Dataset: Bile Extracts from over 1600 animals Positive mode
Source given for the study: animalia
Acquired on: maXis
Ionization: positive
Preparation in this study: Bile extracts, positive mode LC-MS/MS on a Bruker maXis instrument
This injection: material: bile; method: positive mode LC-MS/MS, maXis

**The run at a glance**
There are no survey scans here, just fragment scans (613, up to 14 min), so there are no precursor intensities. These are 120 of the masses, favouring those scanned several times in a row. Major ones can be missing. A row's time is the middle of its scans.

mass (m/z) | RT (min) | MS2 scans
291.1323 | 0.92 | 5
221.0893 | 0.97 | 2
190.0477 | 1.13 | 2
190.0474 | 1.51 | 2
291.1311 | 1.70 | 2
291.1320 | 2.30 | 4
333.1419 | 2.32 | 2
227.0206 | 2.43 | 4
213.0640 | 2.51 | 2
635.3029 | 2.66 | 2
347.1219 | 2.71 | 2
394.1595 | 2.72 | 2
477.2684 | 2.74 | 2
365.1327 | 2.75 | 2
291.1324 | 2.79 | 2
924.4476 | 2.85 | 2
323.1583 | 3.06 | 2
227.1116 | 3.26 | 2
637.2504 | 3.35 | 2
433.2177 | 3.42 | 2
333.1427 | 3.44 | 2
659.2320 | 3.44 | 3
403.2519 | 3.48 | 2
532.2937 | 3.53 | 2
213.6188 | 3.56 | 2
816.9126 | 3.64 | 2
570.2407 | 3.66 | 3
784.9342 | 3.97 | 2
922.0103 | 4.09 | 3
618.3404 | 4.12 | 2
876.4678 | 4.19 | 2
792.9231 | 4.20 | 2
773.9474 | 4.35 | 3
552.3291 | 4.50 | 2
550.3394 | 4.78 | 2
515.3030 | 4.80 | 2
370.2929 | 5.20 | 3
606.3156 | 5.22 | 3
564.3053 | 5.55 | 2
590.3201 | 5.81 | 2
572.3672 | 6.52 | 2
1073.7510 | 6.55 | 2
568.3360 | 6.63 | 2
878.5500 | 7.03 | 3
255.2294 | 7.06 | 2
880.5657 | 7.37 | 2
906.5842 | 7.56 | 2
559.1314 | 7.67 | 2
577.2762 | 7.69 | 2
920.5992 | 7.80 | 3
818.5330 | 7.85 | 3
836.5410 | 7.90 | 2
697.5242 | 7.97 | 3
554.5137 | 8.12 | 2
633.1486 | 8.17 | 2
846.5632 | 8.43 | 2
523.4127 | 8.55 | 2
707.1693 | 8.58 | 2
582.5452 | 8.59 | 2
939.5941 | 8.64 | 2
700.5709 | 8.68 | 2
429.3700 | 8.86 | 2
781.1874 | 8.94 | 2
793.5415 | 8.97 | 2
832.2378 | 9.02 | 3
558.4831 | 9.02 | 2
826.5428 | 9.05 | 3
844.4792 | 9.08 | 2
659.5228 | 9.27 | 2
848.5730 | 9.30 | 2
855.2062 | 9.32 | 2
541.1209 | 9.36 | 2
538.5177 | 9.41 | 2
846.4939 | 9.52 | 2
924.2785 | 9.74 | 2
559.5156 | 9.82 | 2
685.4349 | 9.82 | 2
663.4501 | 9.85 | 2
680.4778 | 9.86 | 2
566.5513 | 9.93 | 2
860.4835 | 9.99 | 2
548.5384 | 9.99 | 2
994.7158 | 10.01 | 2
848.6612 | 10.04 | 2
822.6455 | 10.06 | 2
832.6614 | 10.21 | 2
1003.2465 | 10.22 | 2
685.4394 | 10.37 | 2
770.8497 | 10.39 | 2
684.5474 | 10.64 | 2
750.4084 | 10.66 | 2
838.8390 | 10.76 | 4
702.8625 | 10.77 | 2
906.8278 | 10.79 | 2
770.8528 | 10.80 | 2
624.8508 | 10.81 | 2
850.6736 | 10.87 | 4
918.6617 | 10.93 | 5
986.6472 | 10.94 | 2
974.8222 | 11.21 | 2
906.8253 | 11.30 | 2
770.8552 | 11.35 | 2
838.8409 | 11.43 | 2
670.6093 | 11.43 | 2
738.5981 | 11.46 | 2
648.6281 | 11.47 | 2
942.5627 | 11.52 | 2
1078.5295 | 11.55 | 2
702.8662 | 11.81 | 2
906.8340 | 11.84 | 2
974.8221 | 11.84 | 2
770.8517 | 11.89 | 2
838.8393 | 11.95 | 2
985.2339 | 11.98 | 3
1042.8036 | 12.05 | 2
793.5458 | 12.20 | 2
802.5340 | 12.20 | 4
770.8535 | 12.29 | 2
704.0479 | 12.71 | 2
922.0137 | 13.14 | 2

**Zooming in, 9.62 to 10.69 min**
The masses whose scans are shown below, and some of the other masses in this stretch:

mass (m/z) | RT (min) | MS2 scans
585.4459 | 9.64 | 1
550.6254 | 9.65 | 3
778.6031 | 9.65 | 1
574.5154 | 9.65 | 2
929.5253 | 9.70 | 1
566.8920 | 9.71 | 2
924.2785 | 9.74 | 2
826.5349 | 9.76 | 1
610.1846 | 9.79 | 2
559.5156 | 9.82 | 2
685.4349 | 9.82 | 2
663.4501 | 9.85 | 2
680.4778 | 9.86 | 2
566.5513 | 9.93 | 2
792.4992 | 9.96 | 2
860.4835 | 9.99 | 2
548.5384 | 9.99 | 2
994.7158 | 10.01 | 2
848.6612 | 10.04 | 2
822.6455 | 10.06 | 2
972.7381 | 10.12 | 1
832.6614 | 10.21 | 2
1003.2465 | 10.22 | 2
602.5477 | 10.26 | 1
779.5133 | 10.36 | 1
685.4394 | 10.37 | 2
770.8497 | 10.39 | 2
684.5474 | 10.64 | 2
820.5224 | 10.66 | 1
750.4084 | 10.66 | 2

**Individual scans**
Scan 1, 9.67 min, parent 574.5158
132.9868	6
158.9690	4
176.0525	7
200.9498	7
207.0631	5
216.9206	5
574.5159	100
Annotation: Ion formula C35H69NNaO3+; adduct and structure open. Another ion of the same compound would help confirm this.

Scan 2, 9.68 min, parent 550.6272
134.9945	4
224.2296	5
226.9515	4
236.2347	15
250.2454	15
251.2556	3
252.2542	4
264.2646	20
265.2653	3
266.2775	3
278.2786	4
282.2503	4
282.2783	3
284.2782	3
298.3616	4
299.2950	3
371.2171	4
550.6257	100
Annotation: Ion formula probably C38H80N+.

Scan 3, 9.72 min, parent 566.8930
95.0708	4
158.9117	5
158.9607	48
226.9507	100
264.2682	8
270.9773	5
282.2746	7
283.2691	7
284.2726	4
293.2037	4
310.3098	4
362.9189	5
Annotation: Reads as salt cluster ion. Confidence 0.80.

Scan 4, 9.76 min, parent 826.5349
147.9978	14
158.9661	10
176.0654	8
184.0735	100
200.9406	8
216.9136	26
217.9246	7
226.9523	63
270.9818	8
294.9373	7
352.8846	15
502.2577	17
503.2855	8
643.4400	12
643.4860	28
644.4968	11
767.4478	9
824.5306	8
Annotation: Ion formula probably C48H77NO8P+. Confidence 0.74. Class: Glycerophospholipids.
Peak assignments: 502.2577 = C24H41NO8P+; 643.4400 = C42H59O5+

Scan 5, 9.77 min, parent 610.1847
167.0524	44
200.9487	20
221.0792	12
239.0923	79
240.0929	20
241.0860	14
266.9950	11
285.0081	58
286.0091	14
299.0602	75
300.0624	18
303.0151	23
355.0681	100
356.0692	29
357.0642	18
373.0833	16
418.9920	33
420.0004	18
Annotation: Reads as siloxane background ion. A better scan would help confirm this. Confidence 0.93.

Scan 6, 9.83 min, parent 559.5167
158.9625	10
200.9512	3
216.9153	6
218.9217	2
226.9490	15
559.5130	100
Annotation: Reads as inorganic or metal-containing ion. A better scan would help confirm this. Confidence 0.78.

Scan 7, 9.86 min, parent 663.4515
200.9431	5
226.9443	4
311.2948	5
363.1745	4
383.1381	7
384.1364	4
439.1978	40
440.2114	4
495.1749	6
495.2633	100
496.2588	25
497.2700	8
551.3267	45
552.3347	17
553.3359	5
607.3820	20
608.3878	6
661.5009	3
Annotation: [M+H]+ of C42H63O4P, probably Tris(2,4-di-tert-butylphenyl)phosphate, CC(C)(C)c1ccc(OP(=O)(Oc2ccc(C(C)(C)C)cc2C(C)(C)C)Oc2ccc(C(C)(C)C)cc2C(C)(C)C)c(C(C)(C)C)c1. Confidence 0.83.
Chance of each structure for C42H63O4P [M+H]+: 0.83 Tris(2,4-di-tert-butylphenyl)phosphate, CC(C)(C)c1ccc(OP(=O)(Oc2ccc(C(C)(C)C)cc2C(C)(C)C)Oc2ccc(C(C)(C)C)cc2C(C)(C)C)c(C(C)(C)C)c1; 0.17 other
Peak assignments: 383.1381 = C22H24O4P+; 495.2633 = C30H40O4P+ (loss of C12H24); 551.3267 = C34H48O4P+ (loss of C8H16)

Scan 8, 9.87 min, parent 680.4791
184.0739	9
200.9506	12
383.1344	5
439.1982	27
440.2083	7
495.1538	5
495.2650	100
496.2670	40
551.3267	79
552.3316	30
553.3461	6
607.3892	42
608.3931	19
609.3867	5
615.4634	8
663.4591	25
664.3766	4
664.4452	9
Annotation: Appears at about the same time as scan 7, and together they fit one molecule, C42H63O4P, as [M+H]+ there and [M+NH4]+ here. [M+NH4]+ of C42H63O4P, probably Tris(2,4-di-tert-butylphenyl)phosphate, CC(C)(C)c1ccc(OP(=O)(Oc2ccc(C(C)(C)C)cc2C(C)(C)C)Oc2ccc(C(C)(C)C)cc2C(C)(C)C)c(C(C)(C)C)c1. Confidence 0.77.
Chance of each structure for C42H63O4P [M+NH4]+: 0.77 Tris(2,4-di-tert-butylphenyl)phosphate, CC(C)(C)c1ccc(OP(=O)(Oc2ccc(C(C)(C)C)cc2C(C)(C)C)Oc2ccc(C(C)(C)C)cc2C(C)(C)C)c(C(C)(C)C)c1; 0.23 other
Peak assignments: 495.2650 = C30H40O4P+ (loss of C12H27N); 551.3267 = C34H48O4P+ (loss of C8H19N); 553.3461 = C34H50O4P+ (loss of C8H17N); 607.3892 = C38H56O4P+ (loss of C4H11N); 663.4591 = C42H64O4P+ (loss of NH3); 664.4452 = C41H63NO4P+ (loss of CH4)

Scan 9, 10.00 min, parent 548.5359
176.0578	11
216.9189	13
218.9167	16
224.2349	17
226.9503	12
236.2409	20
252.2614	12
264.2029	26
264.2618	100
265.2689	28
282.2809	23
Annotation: Ion formula C36H70NO2+; adduct and structure open. A better scan would help confirm this. Some main peaks are unassigned, so the spectrum may be mixed.

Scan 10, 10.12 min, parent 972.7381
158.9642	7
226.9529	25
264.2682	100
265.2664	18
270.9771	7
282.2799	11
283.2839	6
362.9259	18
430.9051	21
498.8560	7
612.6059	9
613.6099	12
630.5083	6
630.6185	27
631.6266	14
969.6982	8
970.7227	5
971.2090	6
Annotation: Ion formula probably C54H102NO13+. The call may need more than this one scan. Confidence 0.70.
Peak assignments: 264.2682 = C18H34N+; 282.2799 = C18H36NO+; 612.6059 = C42H78NO+; 613.6099 = C39H81O4+; 630.6185 = C42H80NO2+

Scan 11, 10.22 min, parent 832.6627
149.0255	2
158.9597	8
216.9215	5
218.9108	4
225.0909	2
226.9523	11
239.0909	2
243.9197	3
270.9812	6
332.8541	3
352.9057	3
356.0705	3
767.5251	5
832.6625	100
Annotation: Ion formula C48H91NNaO8+; adduct and structure open. Another ion of the same compound would help confirm this.

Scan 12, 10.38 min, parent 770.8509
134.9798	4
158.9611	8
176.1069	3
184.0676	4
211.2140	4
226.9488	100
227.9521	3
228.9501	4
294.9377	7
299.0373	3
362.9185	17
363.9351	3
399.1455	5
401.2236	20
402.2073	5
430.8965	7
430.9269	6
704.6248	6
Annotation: Reads as salt cluster ion. Confidence 0.90.

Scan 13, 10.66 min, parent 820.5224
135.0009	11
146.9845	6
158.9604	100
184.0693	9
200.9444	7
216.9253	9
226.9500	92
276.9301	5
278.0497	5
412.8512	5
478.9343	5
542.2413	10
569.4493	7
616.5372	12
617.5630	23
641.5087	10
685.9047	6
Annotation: Ion formula probably C42H81KNNaO8P+. Another ion of the same compound would help confirm this. Confidence 0.67.
Peak assignments: 226.9500 = C6H5KO5P+; 617.5630 = C39H78KO2+

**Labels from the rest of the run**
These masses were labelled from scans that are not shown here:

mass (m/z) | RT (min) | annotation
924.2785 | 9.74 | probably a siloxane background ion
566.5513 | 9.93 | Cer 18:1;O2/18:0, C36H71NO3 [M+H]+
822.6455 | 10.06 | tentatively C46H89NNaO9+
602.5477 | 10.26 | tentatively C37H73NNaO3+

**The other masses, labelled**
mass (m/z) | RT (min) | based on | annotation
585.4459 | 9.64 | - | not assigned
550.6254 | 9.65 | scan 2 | tentatively C38H80N+
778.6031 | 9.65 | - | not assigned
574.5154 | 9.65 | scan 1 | probably C35H69NNaO3+
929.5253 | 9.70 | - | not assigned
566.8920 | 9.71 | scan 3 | probably a salt cluster ion
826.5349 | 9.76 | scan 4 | tentatively C48H77NO8P+
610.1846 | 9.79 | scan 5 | probably a siloxane background ion
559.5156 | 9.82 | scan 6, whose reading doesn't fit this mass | not assigned
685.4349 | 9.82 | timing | probably [M+Na]+ of the molecule that gives 663.4501 (likely Tris(2,4-di-tert-butylphenyl)phosphate), usually a lab contaminant
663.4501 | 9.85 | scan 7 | likely Tris(2,4-di-tert-butylphenyl)phosphate, C42H63O4P [M+H]+, usually a lab contaminant
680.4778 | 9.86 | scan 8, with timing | probably [M+NH4]+ of the molecule that gives 663.4501 (likely Tris(2,4-di-tert-butylphenyl)phosphate), usually a lab contaminant
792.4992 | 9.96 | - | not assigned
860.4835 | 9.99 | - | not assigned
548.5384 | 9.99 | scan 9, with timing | probably [M+H-H2O]+ of the molecule that gives 566.5513 (Cer 18:1;O2/18:0)
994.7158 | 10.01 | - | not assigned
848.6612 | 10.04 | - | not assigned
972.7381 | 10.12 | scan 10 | tentatively C54H102NO13+
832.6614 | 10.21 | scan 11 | probably C48H91NNaO8+
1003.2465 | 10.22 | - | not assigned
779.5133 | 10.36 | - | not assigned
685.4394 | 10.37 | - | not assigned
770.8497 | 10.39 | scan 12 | probably a salt cluster ion
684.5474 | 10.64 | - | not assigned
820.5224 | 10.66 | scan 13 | tentatively C42H81KNNaO8P+
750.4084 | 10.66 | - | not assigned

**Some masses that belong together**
- At 9.85 min, 3 masses probably come from one molecule, likely Tris(2,4-di-tert-butylphenyl)phosphate (C42H63O4P), usually a lab contaminant: 663.4501 [M+H]+, 685.4349 [M+Na]+ and 680.4778 [M+NH4]+.
- At 9.93 min, 2 masses probably come from one molecule, Cer 18:1;O2/18:0 (C36H71NO3): 566.5513 [M+H]+ and 548.5384 [M+H-H2O]+.